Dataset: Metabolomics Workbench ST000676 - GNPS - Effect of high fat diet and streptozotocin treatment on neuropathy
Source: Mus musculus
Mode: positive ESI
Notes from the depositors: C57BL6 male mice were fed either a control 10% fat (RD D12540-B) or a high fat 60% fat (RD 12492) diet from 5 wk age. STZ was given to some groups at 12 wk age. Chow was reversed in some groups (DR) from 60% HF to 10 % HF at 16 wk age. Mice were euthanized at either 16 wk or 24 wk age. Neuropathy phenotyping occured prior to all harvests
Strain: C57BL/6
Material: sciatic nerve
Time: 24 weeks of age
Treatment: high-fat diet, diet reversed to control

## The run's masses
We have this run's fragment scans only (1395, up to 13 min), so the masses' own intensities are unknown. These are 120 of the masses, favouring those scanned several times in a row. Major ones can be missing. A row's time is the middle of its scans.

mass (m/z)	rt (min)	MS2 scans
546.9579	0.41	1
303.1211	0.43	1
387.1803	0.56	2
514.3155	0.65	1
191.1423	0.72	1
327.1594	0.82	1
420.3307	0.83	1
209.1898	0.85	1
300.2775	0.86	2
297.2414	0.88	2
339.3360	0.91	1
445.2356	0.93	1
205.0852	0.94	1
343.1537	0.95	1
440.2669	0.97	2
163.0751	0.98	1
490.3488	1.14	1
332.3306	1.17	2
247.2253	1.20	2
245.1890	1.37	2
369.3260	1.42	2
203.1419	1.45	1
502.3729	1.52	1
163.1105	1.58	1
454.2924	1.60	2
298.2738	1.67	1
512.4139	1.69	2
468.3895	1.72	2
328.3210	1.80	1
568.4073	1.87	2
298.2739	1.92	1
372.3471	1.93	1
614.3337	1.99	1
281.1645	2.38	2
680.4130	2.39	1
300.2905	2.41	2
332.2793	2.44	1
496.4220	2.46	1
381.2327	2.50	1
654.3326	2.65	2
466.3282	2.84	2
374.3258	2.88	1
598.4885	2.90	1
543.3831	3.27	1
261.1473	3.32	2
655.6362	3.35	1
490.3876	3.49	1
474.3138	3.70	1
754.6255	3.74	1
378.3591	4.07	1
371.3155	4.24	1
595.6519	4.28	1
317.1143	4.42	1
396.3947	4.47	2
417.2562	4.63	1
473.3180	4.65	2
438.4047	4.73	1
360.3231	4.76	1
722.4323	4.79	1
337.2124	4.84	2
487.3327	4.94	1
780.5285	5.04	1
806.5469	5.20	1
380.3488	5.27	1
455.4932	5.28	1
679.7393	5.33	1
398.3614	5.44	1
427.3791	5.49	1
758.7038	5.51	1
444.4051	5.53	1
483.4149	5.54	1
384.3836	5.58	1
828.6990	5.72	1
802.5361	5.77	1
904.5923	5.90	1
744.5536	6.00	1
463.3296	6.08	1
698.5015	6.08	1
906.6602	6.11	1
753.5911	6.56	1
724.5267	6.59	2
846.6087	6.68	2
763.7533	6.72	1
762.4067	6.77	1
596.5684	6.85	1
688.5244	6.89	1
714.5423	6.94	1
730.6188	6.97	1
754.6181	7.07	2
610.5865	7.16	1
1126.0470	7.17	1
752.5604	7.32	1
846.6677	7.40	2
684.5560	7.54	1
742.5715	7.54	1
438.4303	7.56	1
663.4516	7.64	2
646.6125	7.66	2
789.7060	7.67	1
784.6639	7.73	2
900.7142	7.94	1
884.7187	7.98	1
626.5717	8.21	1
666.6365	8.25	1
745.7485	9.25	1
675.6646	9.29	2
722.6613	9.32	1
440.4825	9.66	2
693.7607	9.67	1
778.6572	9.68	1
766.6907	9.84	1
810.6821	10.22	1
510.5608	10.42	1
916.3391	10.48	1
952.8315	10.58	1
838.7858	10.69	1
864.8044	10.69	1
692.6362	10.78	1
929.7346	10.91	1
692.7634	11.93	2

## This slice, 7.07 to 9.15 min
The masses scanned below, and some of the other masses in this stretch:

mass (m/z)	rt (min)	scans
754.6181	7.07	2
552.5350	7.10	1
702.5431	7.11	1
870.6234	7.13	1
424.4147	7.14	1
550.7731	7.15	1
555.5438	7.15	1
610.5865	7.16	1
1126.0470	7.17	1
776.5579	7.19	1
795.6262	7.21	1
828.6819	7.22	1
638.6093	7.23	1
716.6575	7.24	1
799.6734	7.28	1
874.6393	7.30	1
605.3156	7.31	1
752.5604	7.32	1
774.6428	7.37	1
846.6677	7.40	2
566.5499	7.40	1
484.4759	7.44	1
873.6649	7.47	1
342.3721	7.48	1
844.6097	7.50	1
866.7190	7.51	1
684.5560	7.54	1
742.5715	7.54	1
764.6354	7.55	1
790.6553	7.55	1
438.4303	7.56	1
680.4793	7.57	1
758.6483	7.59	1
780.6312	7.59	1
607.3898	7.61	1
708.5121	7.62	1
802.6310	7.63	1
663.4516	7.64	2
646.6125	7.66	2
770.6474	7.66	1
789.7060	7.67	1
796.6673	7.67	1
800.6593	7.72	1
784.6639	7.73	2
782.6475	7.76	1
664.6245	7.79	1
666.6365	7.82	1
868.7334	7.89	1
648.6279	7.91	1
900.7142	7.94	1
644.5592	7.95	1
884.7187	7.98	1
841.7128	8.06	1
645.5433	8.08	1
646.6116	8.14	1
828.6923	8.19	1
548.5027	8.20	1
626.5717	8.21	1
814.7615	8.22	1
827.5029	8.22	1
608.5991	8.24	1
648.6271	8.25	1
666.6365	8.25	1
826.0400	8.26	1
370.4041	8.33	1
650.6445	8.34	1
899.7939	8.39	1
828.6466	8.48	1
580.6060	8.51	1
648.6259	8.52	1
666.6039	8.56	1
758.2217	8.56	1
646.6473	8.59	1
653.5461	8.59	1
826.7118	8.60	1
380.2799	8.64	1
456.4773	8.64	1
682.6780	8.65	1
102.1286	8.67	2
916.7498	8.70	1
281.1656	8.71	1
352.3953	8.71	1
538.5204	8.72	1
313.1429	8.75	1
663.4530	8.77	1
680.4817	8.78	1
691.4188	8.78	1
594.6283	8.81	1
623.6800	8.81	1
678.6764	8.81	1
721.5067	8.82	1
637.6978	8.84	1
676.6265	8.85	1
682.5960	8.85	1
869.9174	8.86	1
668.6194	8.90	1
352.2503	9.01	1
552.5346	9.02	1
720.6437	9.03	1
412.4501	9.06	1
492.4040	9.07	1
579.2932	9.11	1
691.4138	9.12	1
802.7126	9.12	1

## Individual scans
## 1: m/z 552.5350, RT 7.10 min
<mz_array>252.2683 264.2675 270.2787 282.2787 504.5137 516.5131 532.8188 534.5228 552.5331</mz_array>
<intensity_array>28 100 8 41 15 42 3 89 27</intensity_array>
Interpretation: The fragments point to ceramide: Cer 18:1;O2/17:0, C35H69NO3, [M+H]+. Double-bond positions are not determined.
Fragment ions: 552.5331 = precursor; 534.5228 = C35H68NO2+; 516.5131 = C35H66NO+; 504.5137 = C34H66NO+; 282.2787 = C18H36NO+; 270.2787 = C17H36NO+; 264.2675 = C18H34N+; 252.2683 = C17H34N+

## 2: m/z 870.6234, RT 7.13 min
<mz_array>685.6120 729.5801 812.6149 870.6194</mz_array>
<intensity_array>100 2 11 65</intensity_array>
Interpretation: A weak lead: PS 42:3, C48H88NO10P, [M+H]+.
Fragment ions: 870.6194 = precursor; 812.6149 = C46H87NO8P+; 685.6120 = C45H81O4+

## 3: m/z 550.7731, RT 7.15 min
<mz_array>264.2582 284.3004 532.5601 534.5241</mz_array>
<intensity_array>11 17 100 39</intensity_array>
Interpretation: Reads as inorganic or metal-containing ion.

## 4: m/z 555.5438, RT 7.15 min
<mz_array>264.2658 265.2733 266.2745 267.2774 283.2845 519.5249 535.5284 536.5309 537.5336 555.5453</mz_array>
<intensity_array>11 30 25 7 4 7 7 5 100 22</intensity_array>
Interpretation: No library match. Candidate ion formulas, none certain: C34H71N2O3+, score 0.84. The first would be C34H70N2O3 as [M+H]+. Assuming C34H71N2O3+: peaks explained: 537.5336 C34H69N2O2+, 519.5249 C34H67N2O+. Mass differences fit H2O to 537.5336.

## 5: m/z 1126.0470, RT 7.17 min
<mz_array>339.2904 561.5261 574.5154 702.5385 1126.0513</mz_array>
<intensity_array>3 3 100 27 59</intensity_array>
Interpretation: Elutes with scan 1, and the two masses fit one molecule, C35H69NO3, as [M+H]+ there and [2M+Na]+ here. So this ion is probably C70H138N2NaO6+.

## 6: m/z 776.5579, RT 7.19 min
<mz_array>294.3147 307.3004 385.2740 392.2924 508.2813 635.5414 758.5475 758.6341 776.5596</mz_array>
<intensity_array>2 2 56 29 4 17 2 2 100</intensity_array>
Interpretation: A weak lead: PE O-40:7, C45H78NO7P, [M+H]+.
Fragment ions: 776.5596 = precursor; 635.5414 = C43H71O3+; 508.2813 = C27H43NO6P+; 385.2740 = C25H37O3+

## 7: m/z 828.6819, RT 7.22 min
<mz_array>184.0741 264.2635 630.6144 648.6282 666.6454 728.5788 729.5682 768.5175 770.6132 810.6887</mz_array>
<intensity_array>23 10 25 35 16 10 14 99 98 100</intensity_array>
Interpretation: Tentative composition C48H92NO9+. The selected precursor is its M+2 isotope peak.

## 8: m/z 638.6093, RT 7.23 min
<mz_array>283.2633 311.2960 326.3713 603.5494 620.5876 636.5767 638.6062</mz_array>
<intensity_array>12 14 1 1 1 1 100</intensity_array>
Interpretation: Tentative composition C40H80NO4+. This scan alone may not settle the call.

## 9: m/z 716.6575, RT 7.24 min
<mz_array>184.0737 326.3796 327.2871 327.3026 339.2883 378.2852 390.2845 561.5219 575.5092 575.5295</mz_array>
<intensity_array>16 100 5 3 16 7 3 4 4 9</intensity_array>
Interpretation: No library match. Candidate ion formulas, none certain: C46H86NO4+, score 0.20.

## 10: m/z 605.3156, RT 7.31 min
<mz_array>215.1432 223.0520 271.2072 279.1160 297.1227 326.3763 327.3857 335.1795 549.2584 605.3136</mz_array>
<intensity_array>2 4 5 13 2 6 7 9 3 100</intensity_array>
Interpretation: Ion formula C33H51O6P2+; adduct and structure open. This scan alone may not settle the call.

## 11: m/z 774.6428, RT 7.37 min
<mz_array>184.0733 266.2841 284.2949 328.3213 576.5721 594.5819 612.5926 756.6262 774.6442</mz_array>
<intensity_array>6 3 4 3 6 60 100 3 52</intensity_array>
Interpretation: Probably HexCer 38:0;O3, C44H87NO9, as [M+H]+.
Fragment ions: 774.6442 = precursor; 612.5926 = C38H78NO4+; 594.5819 = C38H76NO3+; 576.5721 = C38H74NO2+

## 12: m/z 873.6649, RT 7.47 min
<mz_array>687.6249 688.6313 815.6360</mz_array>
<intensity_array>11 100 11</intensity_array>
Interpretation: Tentative composition C46H95N2NaO9P+. Another ion of the same compound would help confirm this.

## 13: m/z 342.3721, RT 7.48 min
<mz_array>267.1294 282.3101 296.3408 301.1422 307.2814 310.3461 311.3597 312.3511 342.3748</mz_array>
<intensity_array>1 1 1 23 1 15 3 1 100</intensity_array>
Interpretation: Tentative composition C22H48NO+. This scan alone may not settle the call.

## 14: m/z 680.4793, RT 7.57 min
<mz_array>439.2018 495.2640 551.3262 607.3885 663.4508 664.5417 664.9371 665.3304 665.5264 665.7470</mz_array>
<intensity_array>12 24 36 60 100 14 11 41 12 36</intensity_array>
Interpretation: [M+NH4]+ of C42H63O4P; best candidate, uncertain: Tris(2,4-di-tert-butylphenyl)phosphate, CC(C)(C)c1ccc(OP(=O)(Oc2ccc(C(C)(C)C)cc2C(C)(C)C)Oc2ccc(C(C)(C)C)cc2C(C)(C)C)c(C(C)(C)C)c1.
Structure candidates for C42H63O4P [M+NH4]+, most likely first: Tris(2,4-di-tert-butylphenyl)phosphate, CC(C)(C)c1ccc(OP(=O)(Oc2ccc(C(C)(C)C)cc2C(C)(C)C)Oc2ccc(C(C)(C)C)cc2C(C)(C)C)c(C(C)(C)C)c1: 58%; tris(3,5-ditert-butylphenyl) phosphate, CC(C)(C)c1cc(OP(=O)(Oc2cc(C(C)(C)C)cc(C(C)(C)C)c2)Oc2cc(C(C)(C)C)cc(C(C)(C)C)c2)cc(C(C)(C)C)c1: 4%; not listed: 38%
Fragment ions: 663.4508 = C42H64O4P+; 607.3885 = C38H56O4P+; 551.3262 = C34H48O4P+; 495.2640 = C30H40O4P+; 439.2018 = C26H32O4P+

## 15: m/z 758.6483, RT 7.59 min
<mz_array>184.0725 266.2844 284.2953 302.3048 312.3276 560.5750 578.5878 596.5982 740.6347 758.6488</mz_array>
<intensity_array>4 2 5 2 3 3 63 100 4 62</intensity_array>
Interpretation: Probably HexCer 38:0;O2, C44H87NO8, as [M+H]+.
Fragment ions: 758.6488 = precursor; 596.5982 = C38H78NO3+; 578.5878 = C38H76NO2+; 284.2953 = C18H38NO+

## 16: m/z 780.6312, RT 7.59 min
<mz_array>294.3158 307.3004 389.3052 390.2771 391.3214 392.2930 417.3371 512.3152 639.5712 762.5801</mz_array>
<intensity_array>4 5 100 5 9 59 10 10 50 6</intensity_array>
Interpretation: Elutes with scan 15, and the two masses fit one molecule, C44H87NO8, as [M+H]+ there and [M+Na]+ here. Probably HexCer 38:0;O2, C44H87NO8, as [M+Na]+. Another ion of the same compound would help confirm this.
Fragment ions: 417.3371 = C27H45O3+; 391.3214 = C25H43O3+; 389.3052 = C25H41O3+; 307.3004 = C21H39O+; 294.3158 = C20H40N+

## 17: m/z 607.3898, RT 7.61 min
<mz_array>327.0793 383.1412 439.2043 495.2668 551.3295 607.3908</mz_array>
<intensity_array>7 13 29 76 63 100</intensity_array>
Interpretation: Likely formula C38H55O4P ([M+H]+, ion C38H56O4P+).
Structure candidates for C38H55O4P [M+H]+, most likely first: CC(C)(C)c1ccc(OP(=O)(Oc2ccc(C(C)(C)C)cc2C(C)(C)C)Oc2ccc(C(C)(C)C)cc2C(C)(C)C)cc1 (in silico): 16%; (2-tert-butylphenyl) bis(2,4-ditert-butylphenyl) phosphate, CC(C)(C)c1ccc(OP(=O)(Oc2ccccc2C(C)(C)C)Oc2ccc(C(C)(C)C)cc2C(C)(C)C)c(C(C)(C)C)c1: 4%; not listed: 80%
Fragment ions: 607.3908 = precursor; 551.3295 = C34H48O4P+; 495.2668 = C30H40O4P+; 439.2043 = C26H32O4P+; 383.1412 = C22H24O4P+

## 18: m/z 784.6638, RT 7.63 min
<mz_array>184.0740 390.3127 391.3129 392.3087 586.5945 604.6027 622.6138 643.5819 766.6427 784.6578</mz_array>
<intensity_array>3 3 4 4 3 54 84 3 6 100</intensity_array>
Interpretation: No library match. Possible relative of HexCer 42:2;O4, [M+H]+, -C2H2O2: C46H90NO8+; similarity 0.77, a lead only. No formula scored well. Mass differences fit C6H10O5 to 622.6138, C6H12O6 to 604.6027.

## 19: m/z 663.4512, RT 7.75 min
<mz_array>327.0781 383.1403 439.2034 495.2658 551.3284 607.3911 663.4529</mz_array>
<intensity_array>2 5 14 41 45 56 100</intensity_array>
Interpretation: Elutes with scan 14, and the two masses fit one molecule, C42H63O4P, as [M+NH4]+ there and [M+H]+ here. Tris(2,4-di-tert-butylphenyl)phosphate, C42H63O4P, [M+H]+, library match (level 2). SMILES CC(C)(C)c1ccc(OP(=O)(Oc2ccc(C(C)(C)C)cc2C(C)(C)C)Oc2ccc(C(C)(C)C)cc2C(C)(C)C)c(C(C)(C)C)c1.
Fragment ions: 663.4529 = precursor; 607.3911 = C38H56O4P+; 551.3284 = C34H48O4P+; 495.2658 = C30H40O4P+; 439.2034 = C26H32O4P+; 383.1403 = C22H24O4P+

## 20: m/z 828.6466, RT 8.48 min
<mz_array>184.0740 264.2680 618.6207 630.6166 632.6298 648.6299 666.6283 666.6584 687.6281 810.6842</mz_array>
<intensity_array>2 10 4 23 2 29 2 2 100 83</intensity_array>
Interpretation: phosphatidylethanolamine; PE 42:2; C47H90NO8P; [M+H]+.
Fragment ions: 687.6281 = C45H83O4+; 648.6299 = C42H82NO3+; 630.6166 = C42H80NO2+; 264.2680 = C18H34N+

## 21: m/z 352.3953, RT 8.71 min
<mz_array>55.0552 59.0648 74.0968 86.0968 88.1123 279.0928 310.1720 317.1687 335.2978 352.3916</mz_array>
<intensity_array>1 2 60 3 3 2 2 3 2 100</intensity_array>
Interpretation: Tentative composition C24H50N+.
Structure candidates for C24H49N [M+H]+, most likely first: CCCCCCCCC=CCCCCCCCCCCN(CC)CC (in silico): 10%; N,N-diethyl-3,7,11,15-tetramethylhexadec-2-en-1-amine, CCN(CC)CC=C(C)CCCC(C)CCCC(C)CCCC(C)C: 4%; not listed: 86%
Fragment ions: 352.3916 = precursor; 88.1123 = C5H14N+; 86.0968 = C5H12N+; 74.0968 = C4H12N+

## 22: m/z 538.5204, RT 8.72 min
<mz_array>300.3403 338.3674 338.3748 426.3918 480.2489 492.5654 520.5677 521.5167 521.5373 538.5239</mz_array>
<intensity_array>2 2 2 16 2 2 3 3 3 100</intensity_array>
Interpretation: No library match. Candidate ion formulas, none certain: C34H68NO3+, score 0.26.

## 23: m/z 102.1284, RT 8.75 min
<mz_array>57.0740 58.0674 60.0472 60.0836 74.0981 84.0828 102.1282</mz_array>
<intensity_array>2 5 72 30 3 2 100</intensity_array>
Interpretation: Tentative composition C6H16N+.

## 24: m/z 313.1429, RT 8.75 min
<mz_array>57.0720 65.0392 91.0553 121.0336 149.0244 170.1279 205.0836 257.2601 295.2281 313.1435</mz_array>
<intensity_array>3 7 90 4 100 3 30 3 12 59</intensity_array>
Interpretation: Ion formula C19H21O4+; adduct and structure open. This scan alone may not settle the call.

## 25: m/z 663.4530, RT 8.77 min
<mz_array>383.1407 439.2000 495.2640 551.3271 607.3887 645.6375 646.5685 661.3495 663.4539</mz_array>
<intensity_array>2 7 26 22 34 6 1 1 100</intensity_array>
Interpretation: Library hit: Tris(2,4-di-tert-butylphenyl)phosphate; C42H63O4P; [M+H]+; CC(C)(C)c1ccc(OP(=O)(Oc2ccc(C(C)(C)C)cc2C(C)(C)C)Oc2ccc(C(C)(C)C)cc2C(C)(C)C)c(C(C)(C)C)c1.
Fragment ions: 663.4539 = precursor; 607.3887 = C38H56O4P+; 551.3271 = C34H48O4P+; 495.2640 = C30H40O4P+; 383.1407 = C22H24O4P+

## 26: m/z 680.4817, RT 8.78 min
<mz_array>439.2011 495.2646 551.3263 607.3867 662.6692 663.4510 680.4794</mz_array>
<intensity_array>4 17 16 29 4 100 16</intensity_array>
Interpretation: Elutes with scan 25, and together they fit one molecule, C42H63O4P, as [M+H]+ there and [M+NH4]+ here. [M+NH4]+ of C42H63O4P; best candidate, uncertain: Tris(2,4-di-tert-butylphenyl)phosphate, CC(C)(C)c1ccc(OP(=O)(Oc2ccc(C(C)(C)C)cc2C(C)(C)C)Oc2ccc(C(C)(C)C)cc2C(C)(C)C)c(C(C)(C)C)c1.
Structure candidates for C42H63O4P [M+NH4]+, most likely first: Tris(2,4-di-tert-butylphenyl)phosphate, CC(C)(C)c1ccc(OP(=O)(Oc2ccc(C(C)(C)C)cc2C(C)(C)C)Oc2ccc(C(C)(C)C)cc2C(C)(C)C)c(C(C)(C)C)c1: 61%; tris(3,5-ditert-butylphenyl) phosphate, CC(C)(C)c1cc(OP(=O)(Oc2cc(C(C)(C)C)cc(C(C)(C)C)c2)Oc2cc(C(C)(C)C)cc(C(C)(C)C)c2)cc(C(C)(C)C)c1: 4%; not listed: 35%
Fragment ions: 680.4794 = precursor; 663.4510 = C42H64O4P+; 607.3867 = C38H56O4P+; 551.3263 = C34H48O4P+; 495.2646 = C30H40O4P+

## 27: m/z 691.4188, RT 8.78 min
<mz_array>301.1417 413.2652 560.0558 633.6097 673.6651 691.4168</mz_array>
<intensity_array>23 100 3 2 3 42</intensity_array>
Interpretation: Tentative composition C40H60NaO8+.
Fragment ions: 691.4168 = precursor; 413.2652 = C24H38NaO4+

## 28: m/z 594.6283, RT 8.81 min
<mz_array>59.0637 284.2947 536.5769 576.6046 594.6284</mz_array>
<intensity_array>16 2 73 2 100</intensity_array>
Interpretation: Reads as inorganic or metal-containing ion.

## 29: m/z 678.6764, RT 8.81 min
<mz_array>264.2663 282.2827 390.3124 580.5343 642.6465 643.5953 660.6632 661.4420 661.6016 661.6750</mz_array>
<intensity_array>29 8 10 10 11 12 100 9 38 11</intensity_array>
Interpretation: Ion formula C44H88NO3+; adduct and structure open. This scan alone may not settle the call.

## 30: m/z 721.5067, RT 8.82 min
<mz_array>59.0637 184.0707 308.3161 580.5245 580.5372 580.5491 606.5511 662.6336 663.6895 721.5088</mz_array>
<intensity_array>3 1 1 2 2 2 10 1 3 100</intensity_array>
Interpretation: Tentative composition C44H70N2O4P+. Another ion of the same compound would help confirm this.

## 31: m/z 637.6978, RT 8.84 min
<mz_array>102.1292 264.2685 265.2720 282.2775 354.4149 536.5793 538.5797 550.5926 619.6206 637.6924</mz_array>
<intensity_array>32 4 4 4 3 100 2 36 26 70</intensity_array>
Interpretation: Reads as inorganic or metal-containing ion.

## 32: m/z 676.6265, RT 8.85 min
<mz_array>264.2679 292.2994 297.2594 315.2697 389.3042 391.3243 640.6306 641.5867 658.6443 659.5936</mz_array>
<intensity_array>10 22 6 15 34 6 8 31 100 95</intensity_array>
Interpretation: Ion formula C43H82NO4+; adduct and structure open.
Fragment ions: 659.5936 = C43H79O4+; 641.5867 = C43H77O3+; 315.2697 = C22H35O+; 292.2994 = C20H38N+; 264.2679 = C18H34N+

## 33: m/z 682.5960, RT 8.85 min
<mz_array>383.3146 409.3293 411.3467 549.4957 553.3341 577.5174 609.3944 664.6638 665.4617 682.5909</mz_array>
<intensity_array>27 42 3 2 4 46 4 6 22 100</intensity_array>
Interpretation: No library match. Candidate ion formulas, none certain: C41H80NO6+, score 0.58. Assuming C41H80NO6+: peaks explained: 577.5174 C37H69O4+, 411.3467 C25H47O4+, 409.3293 C25H45O4+, 383.3146 C23H43O4+.

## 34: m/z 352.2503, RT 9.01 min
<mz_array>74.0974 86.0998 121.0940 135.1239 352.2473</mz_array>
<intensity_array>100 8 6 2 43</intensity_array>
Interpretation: Tentative composition C20H34NO4+. This scan alone may not settle the call.

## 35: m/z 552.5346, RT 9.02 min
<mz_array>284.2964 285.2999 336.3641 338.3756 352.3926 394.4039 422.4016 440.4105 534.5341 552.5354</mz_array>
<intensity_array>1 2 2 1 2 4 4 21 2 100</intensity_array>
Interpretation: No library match. Candidate ion formulas, none certain: C35H70NO3+, score 0.77. The first would be C35H69NO3 as [M+H]+. Assuming C35H70NO3+: fragments: 440.4105 C27H54NO3+, 394.4039 C26H52NO+, 352.3926 C24H50N+, 336.3641 C23H46N+.

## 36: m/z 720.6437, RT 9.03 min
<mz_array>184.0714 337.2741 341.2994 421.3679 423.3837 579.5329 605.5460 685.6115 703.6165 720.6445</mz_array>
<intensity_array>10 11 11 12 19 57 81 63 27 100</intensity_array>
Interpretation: Tentative composition C45H86NO5+.
Fragment ions: 720.6445 = precursor; 685.6115 = C45H81O4+; 605.5460 = C39H73O4+; 579.5329 = C37H71O4+; 423.3837 = C27H51O3+; 421.3679 = C27H49O3+; 337.2741 = C21H37O3+

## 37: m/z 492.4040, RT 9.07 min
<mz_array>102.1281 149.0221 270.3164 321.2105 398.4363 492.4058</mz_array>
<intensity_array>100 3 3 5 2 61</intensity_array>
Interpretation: Tentative composition C30H54NO4+. This scan alone may not settle the call.
Fragment ions: 492.4058 = precursor; 102.1281 = C6H16N+

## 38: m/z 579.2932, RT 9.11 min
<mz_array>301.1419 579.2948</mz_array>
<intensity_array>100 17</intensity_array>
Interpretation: Ion formula C32H44NaO8+; adduct and structure open. This scan alone may not settle the call.

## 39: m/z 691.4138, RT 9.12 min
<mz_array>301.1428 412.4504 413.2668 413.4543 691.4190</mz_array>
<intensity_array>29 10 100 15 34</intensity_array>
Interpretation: Tentative composition C40H60NaO8+. This scan alone may not settle the call.
Fragment ions: 691.4190 = precursor; 301.1428 = C18H21O4+

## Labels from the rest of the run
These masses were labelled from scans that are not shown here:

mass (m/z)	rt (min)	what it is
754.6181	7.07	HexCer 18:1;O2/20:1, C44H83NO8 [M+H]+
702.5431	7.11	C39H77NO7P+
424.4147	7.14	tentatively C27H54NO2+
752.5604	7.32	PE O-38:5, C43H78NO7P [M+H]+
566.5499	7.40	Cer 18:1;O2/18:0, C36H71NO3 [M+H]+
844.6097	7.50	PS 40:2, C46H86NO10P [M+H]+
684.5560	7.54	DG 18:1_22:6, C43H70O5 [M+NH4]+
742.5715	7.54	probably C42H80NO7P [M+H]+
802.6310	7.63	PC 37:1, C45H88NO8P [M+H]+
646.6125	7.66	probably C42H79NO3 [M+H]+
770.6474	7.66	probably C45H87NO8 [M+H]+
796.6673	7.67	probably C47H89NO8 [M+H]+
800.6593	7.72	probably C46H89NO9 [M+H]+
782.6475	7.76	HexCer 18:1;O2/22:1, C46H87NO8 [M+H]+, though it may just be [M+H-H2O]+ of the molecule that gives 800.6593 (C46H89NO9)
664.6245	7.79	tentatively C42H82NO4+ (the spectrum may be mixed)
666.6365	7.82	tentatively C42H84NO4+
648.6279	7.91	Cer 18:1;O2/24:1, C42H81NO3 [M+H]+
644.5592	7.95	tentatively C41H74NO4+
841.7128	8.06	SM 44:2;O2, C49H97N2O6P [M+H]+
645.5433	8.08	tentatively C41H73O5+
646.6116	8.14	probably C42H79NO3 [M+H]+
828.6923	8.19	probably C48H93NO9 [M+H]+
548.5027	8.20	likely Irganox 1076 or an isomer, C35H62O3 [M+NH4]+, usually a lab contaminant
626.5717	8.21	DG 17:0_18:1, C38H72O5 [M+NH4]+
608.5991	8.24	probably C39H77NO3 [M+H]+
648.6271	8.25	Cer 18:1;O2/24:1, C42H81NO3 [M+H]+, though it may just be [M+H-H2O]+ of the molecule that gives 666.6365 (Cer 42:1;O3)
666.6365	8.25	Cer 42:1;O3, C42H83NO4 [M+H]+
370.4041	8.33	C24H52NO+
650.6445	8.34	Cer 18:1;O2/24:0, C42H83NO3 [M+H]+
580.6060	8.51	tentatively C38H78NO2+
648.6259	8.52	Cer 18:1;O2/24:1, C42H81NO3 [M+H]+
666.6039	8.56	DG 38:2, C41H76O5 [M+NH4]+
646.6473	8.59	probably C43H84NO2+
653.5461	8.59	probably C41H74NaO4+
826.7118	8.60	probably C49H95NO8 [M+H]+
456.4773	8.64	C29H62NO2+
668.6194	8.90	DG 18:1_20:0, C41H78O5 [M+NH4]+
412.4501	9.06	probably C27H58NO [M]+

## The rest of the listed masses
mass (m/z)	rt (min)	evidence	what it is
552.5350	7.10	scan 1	Cer 18:1;O2/17:0, C35H69NO3 [M+H]+
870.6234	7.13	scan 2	tentatively PS 42:3, C48H88NO10P [M+H]+
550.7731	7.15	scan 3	probably an inorganic or metal-containing ion
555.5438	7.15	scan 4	not assigned
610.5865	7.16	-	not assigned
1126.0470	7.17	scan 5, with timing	probably [2M+Na]+ of the molecule that gives 552.5350 (Cer 18:1;O2/17:0)
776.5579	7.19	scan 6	tentatively PE O-40:7, C45H78NO7P [M+H]+
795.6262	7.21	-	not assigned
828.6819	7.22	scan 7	perhaps an isotope peak of C48H92NO9+
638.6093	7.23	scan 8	tentatively C40H80NO4+
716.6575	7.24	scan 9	not assigned
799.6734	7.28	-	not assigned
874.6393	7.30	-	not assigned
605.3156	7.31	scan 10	probably C33H51O6P2+
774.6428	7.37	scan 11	likely HexCer 38:0;O3, C44H87NO9 [M+H]+
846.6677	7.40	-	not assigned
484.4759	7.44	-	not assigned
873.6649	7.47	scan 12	tentatively C46H95N2NaO9P+
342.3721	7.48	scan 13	tentatively C22H48NO+
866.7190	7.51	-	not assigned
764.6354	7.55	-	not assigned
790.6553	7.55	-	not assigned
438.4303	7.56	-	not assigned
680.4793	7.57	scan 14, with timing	probably [M+NH4]+ of the molecule that gives 663.4516 (putatively Tris(2,4-di-tert-butylphenyl)phosphate), usually a lab contaminant
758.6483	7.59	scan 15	likely HexCer 38:0;O2, C44H87NO8 [M+H]+
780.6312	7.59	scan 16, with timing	probably [M+Na]+ of the molecule that gives 758.6483 (likely HexCer 38:0;O2)
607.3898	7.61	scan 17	probably C38H55O4P [M+H]+
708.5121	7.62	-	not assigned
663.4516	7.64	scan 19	putatively Tris(2,4-di-tert-butylphenyl)phosphate, C42H63O4P [M+H]+, usually a lab contaminant
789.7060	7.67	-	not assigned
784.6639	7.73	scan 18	not assigned
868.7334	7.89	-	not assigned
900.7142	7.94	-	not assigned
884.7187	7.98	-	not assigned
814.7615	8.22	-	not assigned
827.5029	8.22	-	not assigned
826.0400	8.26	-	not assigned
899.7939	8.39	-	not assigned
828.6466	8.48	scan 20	PE 42:2, C47H90NO8P [M+H]+
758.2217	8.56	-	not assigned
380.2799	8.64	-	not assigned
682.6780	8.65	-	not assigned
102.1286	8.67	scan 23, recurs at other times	tentatively C6H16N+ (perhaps background, or a peak's tail)
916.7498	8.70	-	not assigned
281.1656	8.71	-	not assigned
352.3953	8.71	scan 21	tentatively C24H50N+
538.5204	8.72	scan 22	not assigned
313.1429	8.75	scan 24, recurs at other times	probably C19H21O4+ (perhaps background, or a peak's tail)
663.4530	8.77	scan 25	putatively Tris(2,4-di-tert-butylphenyl)phosphate, C42H63O4P [M+H]+, usually a lab contaminant
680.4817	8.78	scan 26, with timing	probably [M+NH4]+ of the molecule that gives 663.4530 (putatively Tris(2,4-di-tert-butylphenyl)phosphate), usually a lab contaminant
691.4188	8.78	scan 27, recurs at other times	tentatively C40H60NaO8+ (perhaps background, or a peak's tail)
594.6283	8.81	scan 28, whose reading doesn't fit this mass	not assigned
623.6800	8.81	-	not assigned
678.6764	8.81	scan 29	probably C44H88NO3+
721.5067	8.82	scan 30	tentatively C44H70N2O4P+
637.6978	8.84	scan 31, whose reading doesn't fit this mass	not assigned
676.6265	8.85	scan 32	C43H82NO4+
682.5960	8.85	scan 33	not assigned
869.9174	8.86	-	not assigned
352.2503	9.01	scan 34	tentatively C20H34NO4+
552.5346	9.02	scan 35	not assigned
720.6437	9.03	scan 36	tentatively C45H86NO5+
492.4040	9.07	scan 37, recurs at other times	tentatively C30H54NO4+ (perhaps background, or a peak's tail)
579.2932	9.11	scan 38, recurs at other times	probably C32H44NaO8+ (perhaps background, or a peak's tail)
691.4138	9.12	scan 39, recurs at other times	tentatively C40H60NaO8+ (perhaps background, or a peak's tail)
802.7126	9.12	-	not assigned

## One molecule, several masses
- At 7.10 min, 2 masses probably come from one molecule, Cer 18:1;O2/17:0 (C35H69NO3): 552.5350 [M+H]+ and 1126.0470 [2M+Na]+.
- At 7.59 min, 2 masses probably come from one molecule, likely HexCer 38:0;O2 (C44H87NO8): 758.6483 [M+H]+ and 780.6312 [M+Na]+.
- At 7.64 min, 2 masses probably come from one molecule, putatively Tris(2,4-di-tert-butylphenyl)phosphate (C42H63O4P), usually a lab contaminant: 663.4516 [M+H]+ and 680.4793 [M+NH4]+.
- At 8.77 min, 2 masses probably come from one molecule, putatively Tris(2,4-di-tert-butylphenyl)phosphate (C42H63O4P), usually a lab contaminant: 663.4530 [M+H]+ and 680.4817 [M+NH4]+.